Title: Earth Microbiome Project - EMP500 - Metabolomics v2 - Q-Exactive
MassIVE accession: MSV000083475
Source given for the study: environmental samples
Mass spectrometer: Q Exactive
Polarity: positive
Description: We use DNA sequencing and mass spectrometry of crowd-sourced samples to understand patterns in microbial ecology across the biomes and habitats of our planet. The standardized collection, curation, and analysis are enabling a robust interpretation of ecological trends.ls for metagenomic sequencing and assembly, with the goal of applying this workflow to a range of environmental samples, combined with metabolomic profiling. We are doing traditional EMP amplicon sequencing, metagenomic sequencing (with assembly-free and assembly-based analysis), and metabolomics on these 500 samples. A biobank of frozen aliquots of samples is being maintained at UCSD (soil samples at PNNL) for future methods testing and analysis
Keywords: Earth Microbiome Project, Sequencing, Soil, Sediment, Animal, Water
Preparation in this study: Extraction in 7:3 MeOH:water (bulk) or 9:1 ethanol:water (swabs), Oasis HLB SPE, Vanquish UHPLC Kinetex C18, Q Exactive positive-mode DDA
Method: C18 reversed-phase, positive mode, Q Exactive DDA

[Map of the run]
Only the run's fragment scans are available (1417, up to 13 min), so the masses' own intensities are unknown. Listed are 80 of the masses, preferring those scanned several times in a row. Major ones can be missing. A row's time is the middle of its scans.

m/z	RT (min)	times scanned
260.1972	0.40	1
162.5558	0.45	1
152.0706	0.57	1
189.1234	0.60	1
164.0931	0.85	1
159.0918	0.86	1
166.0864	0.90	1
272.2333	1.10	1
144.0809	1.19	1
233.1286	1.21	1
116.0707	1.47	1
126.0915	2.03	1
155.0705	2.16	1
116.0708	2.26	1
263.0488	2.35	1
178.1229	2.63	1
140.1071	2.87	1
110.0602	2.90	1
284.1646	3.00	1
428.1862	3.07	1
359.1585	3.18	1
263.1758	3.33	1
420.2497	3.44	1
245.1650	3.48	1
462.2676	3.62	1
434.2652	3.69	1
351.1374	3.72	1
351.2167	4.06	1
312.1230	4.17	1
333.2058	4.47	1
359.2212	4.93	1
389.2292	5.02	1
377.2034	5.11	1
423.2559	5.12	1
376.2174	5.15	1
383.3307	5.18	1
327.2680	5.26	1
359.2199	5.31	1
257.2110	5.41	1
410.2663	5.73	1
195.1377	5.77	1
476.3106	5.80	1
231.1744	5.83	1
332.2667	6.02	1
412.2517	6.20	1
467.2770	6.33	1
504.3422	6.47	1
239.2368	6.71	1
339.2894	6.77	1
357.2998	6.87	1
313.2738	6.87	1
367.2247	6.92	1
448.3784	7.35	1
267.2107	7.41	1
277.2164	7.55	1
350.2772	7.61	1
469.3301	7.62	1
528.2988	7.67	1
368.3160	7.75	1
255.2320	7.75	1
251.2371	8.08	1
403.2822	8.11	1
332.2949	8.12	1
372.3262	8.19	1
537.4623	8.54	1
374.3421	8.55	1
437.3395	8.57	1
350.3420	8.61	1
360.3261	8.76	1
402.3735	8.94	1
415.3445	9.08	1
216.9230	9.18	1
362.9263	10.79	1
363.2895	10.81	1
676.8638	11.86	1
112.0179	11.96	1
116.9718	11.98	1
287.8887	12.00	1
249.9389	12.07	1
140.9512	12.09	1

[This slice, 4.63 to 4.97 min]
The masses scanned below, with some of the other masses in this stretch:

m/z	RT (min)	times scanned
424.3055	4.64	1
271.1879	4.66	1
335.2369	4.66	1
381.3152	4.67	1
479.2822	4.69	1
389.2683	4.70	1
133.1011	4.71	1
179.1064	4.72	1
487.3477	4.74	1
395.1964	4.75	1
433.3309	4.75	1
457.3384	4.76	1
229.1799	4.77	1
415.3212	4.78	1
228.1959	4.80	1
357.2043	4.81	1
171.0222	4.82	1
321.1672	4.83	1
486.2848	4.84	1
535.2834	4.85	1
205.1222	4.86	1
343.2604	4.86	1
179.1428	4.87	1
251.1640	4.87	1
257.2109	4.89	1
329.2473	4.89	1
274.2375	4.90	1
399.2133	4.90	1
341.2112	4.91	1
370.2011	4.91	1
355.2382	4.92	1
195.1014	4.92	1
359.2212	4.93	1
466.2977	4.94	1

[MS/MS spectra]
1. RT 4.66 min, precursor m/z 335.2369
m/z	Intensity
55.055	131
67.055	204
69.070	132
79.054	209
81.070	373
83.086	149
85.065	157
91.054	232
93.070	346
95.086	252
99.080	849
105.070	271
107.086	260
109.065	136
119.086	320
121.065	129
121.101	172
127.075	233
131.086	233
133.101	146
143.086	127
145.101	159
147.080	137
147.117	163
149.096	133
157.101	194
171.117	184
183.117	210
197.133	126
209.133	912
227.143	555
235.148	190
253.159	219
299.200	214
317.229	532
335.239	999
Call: Ion formula probably C24H31O+. Confidence 0.66.
Peak assignments: m/z 55.055 C4H7+; m/z 67.055 C5H7+; m/z 69.070 C5H9+; m/z 79.054 C6H7+; m/z 81.070 C6H9+; m/z 83.086 C6H11+; m/z 85.065 C5H9O+; m/z 91.054 C7H7+; m/z 93.070 C7H9+; m/z 95.086 C7H11+; m/z 99.080 C6H11O+; m/z 105.070 C8H9+; m/z 107.086 C8H11+; m/z 109.065 C7H9O+; m/z 119.086 C9H11+; m/z 121.065 C8H9O+; m/z 121.101 C9H13+; m/z 131.086 C10H11+; m/z 133.101 C10H13+; m/z 143.086 C11H11+; m/z 145.101 C11H13+; m/z 147.080 C10H11O+; m/z 147.117 C11H15+; m/z 149.096 C10H13O+; m/z 157.101 C12H13+; m/z 171.117 C13H15+; m/z 183.117 C14H15+; m/z 197.133 C15H17+; m/z 209.133 C16H17+; m/z 227.143 C16H19O+; m/z 235.148 C18H19+; m/z 253.159 C18H21O+ (C6H10 lost); m/z 335.239 precursor

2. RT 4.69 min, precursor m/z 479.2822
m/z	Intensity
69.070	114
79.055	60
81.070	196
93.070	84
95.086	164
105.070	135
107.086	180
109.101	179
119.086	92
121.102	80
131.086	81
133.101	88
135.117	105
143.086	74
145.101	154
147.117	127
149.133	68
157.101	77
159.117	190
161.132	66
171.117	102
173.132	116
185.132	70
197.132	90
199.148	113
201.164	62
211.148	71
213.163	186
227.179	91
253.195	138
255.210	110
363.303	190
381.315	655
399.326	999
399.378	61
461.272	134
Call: C27H43O5S+; most likely C27H46O7S as [M+H-2H2O]+. No structure assigned. Confidence 0.80. Class: Steroids and steroid derivatives.
Peak assignments: m/z 69.070 C5H9+; m/z 79.055 C6H7+; m/z 81.070 C6H9+; m/z 93.070 C7H9+; m/z 95.086 C7H11+; m/z 105.070 C8H9+; m/z 107.086 C8H11+; m/z 109.101 C8H13+; m/z 119.086 C9H11+; m/z 121.102 C9H13+; m/z 131.086 C10H11+; m/z 133.101 C10H13+; m/z 135.117 C10H15+; m/z 143.086 C11H11+; m/z 145.101 C11H13+; m/z 147.117 C11H15+; m/z 149.133 C11H17+; m/z 157.101 C12H13+; m/z 159.117 C12H15+; m/z 161.132 C12H17+; m/z 171.117 C13H15+; m/z 173.132 C13H17+; m/z 185.132 C14H17+; m/z 197.132 C15H17+; m/z 199.148 C15H19+; m/z 201.164 C15H21+; m/z 211.148 C16H19+; m/z 213.163 C16H21+; m/z 227.179 C17H23+; m/z 253.195 C19H25+; m/z 255.210 C19H27+; m/z 381.315 C27H41O+ (H2O4S lost); m/z 399.326 C27H43O2+ (SO3 lost); m/z 461.272 C27H41O4S+ (H2O lost)

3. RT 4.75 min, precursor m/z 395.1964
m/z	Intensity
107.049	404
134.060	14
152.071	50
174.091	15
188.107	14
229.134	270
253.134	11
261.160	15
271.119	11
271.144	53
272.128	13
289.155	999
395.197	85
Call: C23H27N2O4+; most likely C23H26N2O4 as [M+H]+. No structure assigned. Confidence 0.98.
Peak assignments: m/z 107.049 C7H7O+; m/z 152.071 C8H10NO2+; m/z 229.134 C14H17N2O+; m/z 271.144 C16H19N2O2+; m/z 289.155 C16H21N2O3+; m/z 395.197 precursor

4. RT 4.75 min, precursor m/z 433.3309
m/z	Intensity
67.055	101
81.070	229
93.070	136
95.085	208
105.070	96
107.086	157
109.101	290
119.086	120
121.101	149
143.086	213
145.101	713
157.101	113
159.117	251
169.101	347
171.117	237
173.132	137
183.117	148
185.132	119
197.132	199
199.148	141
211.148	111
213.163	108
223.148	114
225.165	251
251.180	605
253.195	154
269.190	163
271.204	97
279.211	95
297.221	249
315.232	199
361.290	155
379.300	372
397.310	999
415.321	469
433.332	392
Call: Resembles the [M+H-H2O]+ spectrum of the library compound (CC(CO)C(O)CCC(C)C1CCC2C3C(O)CC4CC(O)CCC4(C)C3CC(O)C12C, m/z 435.3469); the precursor differs by -H2. That gives C27H45O4+. The scaffold is a hypothesis.
Peak assignments: m/z 105.070 C8H9+; m/z 107.086 C8H11+; m/z 109.101 C8H13+; m/z 119.086 C9H11+; m/z 121.101 C9H13+; m/z 143.086 C11H11+; m/z 145.101 C11H13+; m/z 157.101 C12H13+; m/z 159.117 C12H15+; m/z 169.101 C13H13+; m/z 171.117 C13H15+; m/z 173.132 C13H17+; m/z 183.117 C14H15+; m/z 185.132 C14H17+; m/z 197.132 C15H17+; m/z 199.148 C15H19+; m/z 211.148 C16H19+; m/z 213.163 C16H21+; m/z 223.148 C17H19+; m/z 225.165 C17H21+; m/z 361.290 C27H37+; m/z 379.300 C27H39O+ (3 H2O lost); m/z 397.310 C27H41O2+ (2 H2O lost); m/z 433.332 precursor

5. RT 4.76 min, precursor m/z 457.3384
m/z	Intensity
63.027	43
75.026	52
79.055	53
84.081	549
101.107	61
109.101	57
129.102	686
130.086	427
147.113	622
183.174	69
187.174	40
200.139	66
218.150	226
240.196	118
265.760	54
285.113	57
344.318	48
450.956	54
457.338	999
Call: C23H45N4O5+; most likely C23H44N4O5 as [M+H]+. No structure assigned. Confidence 0.92.
Structure candidates for C23H44N4O5 [M+H]+, most likely first: CCCCCCCCCCCC(=O)NCC(=O)NC(C)C(=O)NC(CCCCN)C(=O)O (in silico) 0.17; something else 0.83
Peak assignments: m/z 79.055 C6H7+; m/z 84.081 C5H10N+; m/z 101.107 C5H13N2+; m/z 109.101 C8H13+; m/z 129.102 C6H13N2O+; m/z 130.086 C6H12NO2+; m/z 147.113 C6H15N2O2+; m/z 183.174 C12H23O+; m/z 200.139 C9H18N3O2+; m/z 218.150 C9H20N3O3+; m/z 240.196 C14H26NO2+; m/z 457.338 precursor

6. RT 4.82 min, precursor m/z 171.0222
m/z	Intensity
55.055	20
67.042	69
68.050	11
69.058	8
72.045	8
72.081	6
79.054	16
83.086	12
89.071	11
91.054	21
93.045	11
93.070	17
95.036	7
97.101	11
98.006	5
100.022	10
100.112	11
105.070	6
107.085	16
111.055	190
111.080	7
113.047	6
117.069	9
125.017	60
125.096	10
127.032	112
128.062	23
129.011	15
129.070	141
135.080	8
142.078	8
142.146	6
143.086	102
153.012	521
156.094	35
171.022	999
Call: C6H7N2O2S+; most likely C6H6N2O2S as [M+H]+. No structure assigned. Confidence 0.80.
Structure candidates for C6H6N2O2S [M+H]+, most likely first: O=C(O)C=Cc1c[nH]c(=S)[nH]1 0.28; 3-(1-sulfanylimidazol-4-yl)prop-2-enoic acid, O=C(O)C=Cc1cn(S)cn1 0.07; something else 0.65
Peak assignments: m/z 111.055 C5H7N2O+ (COS lost); m/z 125.017 C5H5N2S+ (CH2O2 lost); m/z 127.032 C5H7N2S+ (CO2 lost); m/z 153.012 C6H5N2OS+ (H2O lost); m/z 171.022 precursor

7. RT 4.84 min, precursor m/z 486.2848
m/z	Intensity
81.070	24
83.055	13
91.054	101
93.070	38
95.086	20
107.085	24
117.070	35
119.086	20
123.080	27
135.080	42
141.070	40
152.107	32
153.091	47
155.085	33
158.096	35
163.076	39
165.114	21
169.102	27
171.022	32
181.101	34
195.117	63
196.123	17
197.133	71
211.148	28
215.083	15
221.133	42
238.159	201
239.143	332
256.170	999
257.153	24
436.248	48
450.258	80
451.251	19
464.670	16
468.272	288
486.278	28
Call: Composition C28H40NO6+; not identified further. Confidence 0.98.
Peak assignments: m/z 91.054 C7H7+; m/z 135.080 C9H11O+; m/z 153.091 C9H13O2+; m/z 195.117 C15H15+; m/z 197.133 C15H17+; m/z 221.133 C17H17+; m/z 238.159 C17H20N+; m/z 239.143 C17H19O+; m/z 256.170 C17H22NO+; m/z 436.248 C27H34NO4+

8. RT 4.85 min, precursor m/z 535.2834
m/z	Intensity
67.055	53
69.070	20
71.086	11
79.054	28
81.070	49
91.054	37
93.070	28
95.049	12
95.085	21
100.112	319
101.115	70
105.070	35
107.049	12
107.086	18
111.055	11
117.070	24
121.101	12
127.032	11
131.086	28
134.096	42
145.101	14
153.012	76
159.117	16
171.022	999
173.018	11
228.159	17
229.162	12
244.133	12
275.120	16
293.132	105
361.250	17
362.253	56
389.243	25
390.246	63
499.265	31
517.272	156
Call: Ion formula probably C28H43N2O6S+. Confidence 0.76.
Peak assignments: m/z 67.055 C5H7+; m/z 81.070 C6H9+; m/z 100.112 C6H14N+; m/z 134.096 C9H12N+; m/z 153.012 C6H5N2OS+; m/z 390.246 C23H36NO2S+; m/z 517.272 C28H41N2O5S+ (H2O lost)

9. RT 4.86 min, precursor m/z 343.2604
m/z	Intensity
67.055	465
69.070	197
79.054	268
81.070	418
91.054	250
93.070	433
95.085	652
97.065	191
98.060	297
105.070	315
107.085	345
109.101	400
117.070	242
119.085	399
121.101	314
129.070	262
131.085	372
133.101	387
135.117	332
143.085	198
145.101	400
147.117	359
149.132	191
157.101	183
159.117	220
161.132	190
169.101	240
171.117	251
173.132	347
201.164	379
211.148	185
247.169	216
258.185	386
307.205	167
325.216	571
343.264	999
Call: By mass alone: 161.132 C12H17+, 149.132 C11H17+, 147.117 C11H15+, 143.085 C11H11+, 135.117 C10H15+, 133.101 C10H13+, 131.085 C10H11+, 129.070 C10H9+, 121.101 C9H13+, 119.085 C9H11+, 117.070 C9H9+, 109.101 C8H13+, 107.085 C8H11+, 105.070 C8H9+, 98.060 C5H8NO+, 97.065 C6H9O+, 95.085 C7H11+, 93.070 C7H9+, 91.054 C7H7+, 81.070 C6H9+, 79.054 C6H7+, 69.070 C5H9+, 67.055 C5H7+. Commonly read as 91.054 (benzyl or tropylium), though other structures fit. No confident formula. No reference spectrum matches.

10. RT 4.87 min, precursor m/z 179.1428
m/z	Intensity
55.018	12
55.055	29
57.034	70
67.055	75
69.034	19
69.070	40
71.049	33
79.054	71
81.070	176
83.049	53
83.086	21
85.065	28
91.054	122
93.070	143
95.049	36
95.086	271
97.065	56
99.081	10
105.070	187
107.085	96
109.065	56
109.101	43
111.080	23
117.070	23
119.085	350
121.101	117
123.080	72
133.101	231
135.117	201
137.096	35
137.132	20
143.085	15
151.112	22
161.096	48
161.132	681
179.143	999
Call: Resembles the [M+H-2H2O]+ spectrum of 12-Hydroxy lauric acid (O=C(O)CCCCCCCCCCCO, m/z 181.1587); the precursor differs by -H2. That gives C12H19O+. Treat the relationship as a lead only.
Peak assignments: m/z 55.018 C3H3O+; m/z 55.055 C4H7+; m/z 57.034 C3H5O+; m/z 67.055 C5H7+; m/z 69.034 C4H5O+; m/z 69.070 C5H9+; m/z 71.049 C4H7O+; m/z 79.054 C6H7+; m/z 81.070 C6H9+ (C6H10O lost); m/z 83.049 C5H7O+ (C7H12 lost); m/z 83.086 C6H11+ (C6H8O lost); m/z 85.065 C5H9O+ (C7H10 lost); m/z 91.054 C7H7+ (C5H12O lost); m/z 93.070 C7H9+ (C5H10O lost); m/z 95.049 C6H7O+ (C6H12 lost); m/z 95.086 C7H11+ (C5H8O lost); m/z 97.065 C6H9O+ (C6H10 lost); m/z 99.081 C6H11O+ (C6H8 lost); m/z 105.070 C8H9+ (C4H10O lost); m/z 107.085 C8H11+ (C4H8O lost); m/z 109.065 C7H9O+ (C5H10 lost); m/z 109.101 C8H13+ (C4H6O lost); m/z 111.080 C7H11O+ (C5H8 lost); m/z 119.085 C9H11+ (C3H8O lost); m/z 121.101 C9H13+ (C3H6O lost); m/z 123.080 C8H11O+ (C4H8 lost); m/z 133.101 C10H13+ (C2H6O lost); m/z 135.117 C10H15+ (C2H4O lost); m/z 137.096 C9H13O+ (C3H6 lost); m/z 137.132 C10H17+ (C2H2O lost); m/z 161.132 C12H17+ (H2O lost); m/z 179.143 precursor

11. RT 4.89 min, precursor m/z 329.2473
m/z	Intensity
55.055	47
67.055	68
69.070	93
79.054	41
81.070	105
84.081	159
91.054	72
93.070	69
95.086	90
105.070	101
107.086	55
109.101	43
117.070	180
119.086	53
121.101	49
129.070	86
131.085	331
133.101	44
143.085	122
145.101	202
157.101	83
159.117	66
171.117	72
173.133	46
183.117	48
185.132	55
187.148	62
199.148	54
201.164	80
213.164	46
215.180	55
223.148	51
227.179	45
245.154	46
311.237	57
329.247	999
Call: Mass differences fit H2O to 311.237. By mass alone: 173.133 C13H17+, 171.117 C13H15+, 159.117 C12H15+, 157.101 C12H13+, 145.101 C11H13+, 143.085 C11H11+, 133.101 C10H13+, 131.085 C10H11+, 129.070 C10H9+, 121.101 C9H13+, 119.086 C9H11+, 117.070 C9H9+, 109.101 C8H13+, 107.086 C8H11+, 105.070 C8H9+, 95.086 C7H11+, 93.070 C7H9+, 91.054 C7H7+, 84.081 C5H10N+, 81.070 C6H9+, 79.054 C6H7+, 69.070 C5H9+, 67.055 C5H7+, 55.055 C4H7+. Commonly read as 91.054 (benzyl or tropylium), 84.081 (lysine or pipecolate immonium), though other structures fit. No confident formula. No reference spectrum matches.

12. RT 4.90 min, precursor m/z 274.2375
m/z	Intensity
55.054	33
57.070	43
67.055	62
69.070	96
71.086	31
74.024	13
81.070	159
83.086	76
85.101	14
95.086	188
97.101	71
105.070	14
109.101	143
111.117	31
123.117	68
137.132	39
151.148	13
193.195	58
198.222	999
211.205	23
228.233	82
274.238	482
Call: Ion formula probably C15H32NO3+. Confidence 0.86.
Peak assignments: m/z 57.070 C4H9+; m/z 67.055 C5H7+; m/z 69.070 C5H9+; m/z 81.070 C6H9+; m/z 83.086 C6H11+; m/z 95.086 C7H11+; m/z 97.101 C7H13+; m/z 109.101 C8H13+; m/z 123.117 C9H15+; m/z 193.195 C14H25+; m/z 198.222 C13H28N+ (C2H4O3 lost); m/z 228.233 C14H30NO+ (CH2O2 lost); m/z 274.238 precursor

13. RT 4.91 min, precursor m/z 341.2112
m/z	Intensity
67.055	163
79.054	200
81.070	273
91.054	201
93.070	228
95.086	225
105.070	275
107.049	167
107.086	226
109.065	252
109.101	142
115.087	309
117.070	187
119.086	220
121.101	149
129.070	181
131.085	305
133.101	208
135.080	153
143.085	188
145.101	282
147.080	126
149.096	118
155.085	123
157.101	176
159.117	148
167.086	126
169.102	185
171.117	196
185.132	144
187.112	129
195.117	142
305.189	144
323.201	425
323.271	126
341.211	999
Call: Composition C22H29O3+; not identified further. Confidence 1.00.
Peak assignments: m/z 67.055 C5H7+; m/z 79.054 C6H7+; m/z 81.070 C6H9+; m/z 91.054 C7H7+; m/z 93.070 C7H9+; m/z 95.086 C7H11+; m/z 105.070 C8H9+; m/z 107.049 C7H7O+; m/z 107.086 C8H11+; m/z 109.065 C7H9O+; m/z 109.101 C8H13+; m/z 117.070 C9H9+; m/z 119.086 C9H11+; m/z 121.101 C9H13+; m/z 129.070 C10H9+; m/z 131.085 C10H11+; m/z 133.101 C10H13+; m/z 135.080 C9H11O+; m/z 143.085 C11H11+; m/z 145.101 C11H13+; m/z 147.080 C10H11O+; m/z 149.096 C10H13O+; m/z 155.085 C12H11+; m/z 157.101 C12H13+; m/z 159.117 C12H15+; m/z 167.086 C13H11+; m/z 169.102 C13H13+; m/z 171.117 C13H15+; m/z 185.132 C14H17+; m/z 187.112 C13H15O+; m/z 195.117 C15H15+; m/z 305.189 C22H25O+ (2 H2O lost); m/z 323.201 C22H27O2+ (H2O lost); m/z 341.211 precursor

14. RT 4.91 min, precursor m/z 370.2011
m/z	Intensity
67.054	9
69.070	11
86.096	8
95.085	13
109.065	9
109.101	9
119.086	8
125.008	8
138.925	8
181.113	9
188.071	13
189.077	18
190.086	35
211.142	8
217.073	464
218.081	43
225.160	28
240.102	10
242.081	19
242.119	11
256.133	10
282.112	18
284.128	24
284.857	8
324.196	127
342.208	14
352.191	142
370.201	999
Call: Composition C22H28NO4+; not identified further. Confidence 0.99.
Peak assignments: m/z 190.086 C11H12NO2+; m/z 217.073 C12H11NO3+•; m/z 218.081 C12H12NO3+; m/z 242.081 C14H12NO3+; m/z 284.128 C17H18NO3+ (C5H10O lost); m/z 324.196 C21H26NO2+ (CH2O2 lost); m/z 352.191 C22H26NO3+ (H2O lost); m/z 370.201 precursor

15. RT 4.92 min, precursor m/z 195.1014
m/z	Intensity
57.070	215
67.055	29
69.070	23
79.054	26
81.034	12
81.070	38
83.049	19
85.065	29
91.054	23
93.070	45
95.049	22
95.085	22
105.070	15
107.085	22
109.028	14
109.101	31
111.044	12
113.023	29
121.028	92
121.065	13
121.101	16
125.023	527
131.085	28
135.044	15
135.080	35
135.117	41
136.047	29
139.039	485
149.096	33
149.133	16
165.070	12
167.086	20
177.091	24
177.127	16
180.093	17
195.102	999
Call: Composition C11H15O3+; not identified further. Confidence 1.00.
Peak assignments: m/z 57.070 C4H9+; m/z 67.055 C5H7+; m/z 69.070 C5H9+; m/z 79.054 C6H7+; m/z 81.070 C6H9+; m/z 85.065 C5H9O+; m/z 91.054 C7H7+; m/z 93.070 C7H9+; m/z 95.049 C6H7O+; m/z 95.085 C7H11+; m/z 107.085 C8H11+ (C3H4O3 lost); m/z 109.101 C8H13+ (C3H2O3 lost); m/z 113.023 C5H5O3+ (C6H10 lost); m/z 121.028 C7H5O2+ (C4H10O lost); m/z 125.023 C6H5O3+ (C5H10 lost); m/z 131.085 C10H11+ (CH2O2 + H2O lost); m/z 135.080 C9H11O+ (C2H4O2 lost); m/z 139.039 C7H7O3+ (C4H8 lost); m/z 149.096 C10H13O+ (CH2O2 lost); m/z 177.091 C11H13O2+ (H2O lost); m/z 195.102 precursor

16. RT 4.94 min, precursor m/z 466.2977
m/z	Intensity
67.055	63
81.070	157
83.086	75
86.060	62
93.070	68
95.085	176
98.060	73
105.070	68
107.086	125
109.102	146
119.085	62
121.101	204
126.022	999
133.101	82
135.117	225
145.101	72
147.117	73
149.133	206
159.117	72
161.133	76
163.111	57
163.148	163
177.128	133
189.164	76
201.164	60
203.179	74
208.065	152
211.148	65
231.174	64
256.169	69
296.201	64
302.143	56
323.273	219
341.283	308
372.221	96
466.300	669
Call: [M+H-H2O]+, C26H45NO5S, CC(CCC(=O)NCCS(=O)(=O)O)C1CCC2C3CCC4CC(O)CCC4(C)C3CCC12C, Taurolithocholic acid [level 2] The spectrum does not separate it from (((7b)-7-hydroxy-24-oxocholan-24-yl)amino)ethanesulfonic acid (CC(CCC(=O)NCCS(=O)(=O)O)C1CCC2C3C(O)CC4CCCCC4(C)C3CCC12C). Belongs to Steroids and steroid derivatives.
Peak assignments: m/z 67.055 C5H7+; m/z 81.070 C6H9+; m/z 83.086 C6H11+; m/z 93.070 C7H9+; m/z 95.085 C7H11+; m/z 107.086 C8H11+; m/z 109.102 C8H13+; m/z 119.085 C9H11+; m/z 121.101 C9H13+; m/z 126.022 C2H8NO3S+; m/z 133.101 C10H13+; m/z 135.117 C10H15+; m/z 145.101 C11H13+; m/z 147.117 C11H15+; m/z 149.133 C11H17+; m/z 159.117 C12H15+; m/z 161.133 C12H17+; m/z 163.111 C11H15O+; m/z 163.148 C12H19+; m/z 177.128 C12H17O+; m/z 189.164 C14H21+; m/z 201.164 C15H21+; m/z 203.179 C15H23+; m/z 208.065 C7H14NO4S+; m/z 231.174 C16H23O+; m/z 302.143 C14H24NO4S+; m/z 323.273 C24H35+; m/z 466.300 precursor

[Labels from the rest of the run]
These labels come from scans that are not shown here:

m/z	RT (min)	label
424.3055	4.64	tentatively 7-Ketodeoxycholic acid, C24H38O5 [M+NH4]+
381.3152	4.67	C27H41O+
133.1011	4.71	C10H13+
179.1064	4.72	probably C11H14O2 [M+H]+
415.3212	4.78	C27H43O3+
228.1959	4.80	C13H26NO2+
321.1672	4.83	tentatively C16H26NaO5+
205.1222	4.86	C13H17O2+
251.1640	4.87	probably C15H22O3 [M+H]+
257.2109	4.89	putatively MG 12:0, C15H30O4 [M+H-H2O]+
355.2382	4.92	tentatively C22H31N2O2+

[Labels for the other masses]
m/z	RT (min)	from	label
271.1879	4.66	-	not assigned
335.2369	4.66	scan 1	tentatively C24H31O+
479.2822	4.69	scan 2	probably C27H46O7S [M+H-2H2O]+
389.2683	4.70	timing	probably [M+H-H2O]+ of the molecule that gives 424.3055 (tentatively 7-Ketodeoxycholic acid)
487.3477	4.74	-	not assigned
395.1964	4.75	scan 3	probably C23H26N2O4 [M+H]+
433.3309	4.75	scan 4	C27H45O4+
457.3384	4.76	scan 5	probably C23H44N4O5 [M+H]+
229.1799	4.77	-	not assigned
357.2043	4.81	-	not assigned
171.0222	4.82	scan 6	probably C6H6N2O2S [M+H]+
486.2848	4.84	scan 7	C28H40NO6+
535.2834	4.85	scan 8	tentatively C28H43N2O6S+
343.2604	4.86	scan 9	not assigned
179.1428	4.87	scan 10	C12H19O+
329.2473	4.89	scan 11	not assigned
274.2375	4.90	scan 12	tentatively C15H32NO3+
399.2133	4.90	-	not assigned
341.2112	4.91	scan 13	C22H29O3+
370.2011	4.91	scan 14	C22H28NO4+
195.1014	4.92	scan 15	C11H15O3+
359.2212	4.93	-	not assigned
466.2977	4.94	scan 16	putatively Taurolithocholic acid or an isomer, C26H45NO5S [M+H-H2O]+

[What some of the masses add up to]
- At 4.64 min, 2 masses probably come from one molecule, tentatively 7-Ketodeoxycholic acid (C24H38O5): 424.3055 [M+NH4]+ and 389.2683 [M+H-H2O]+.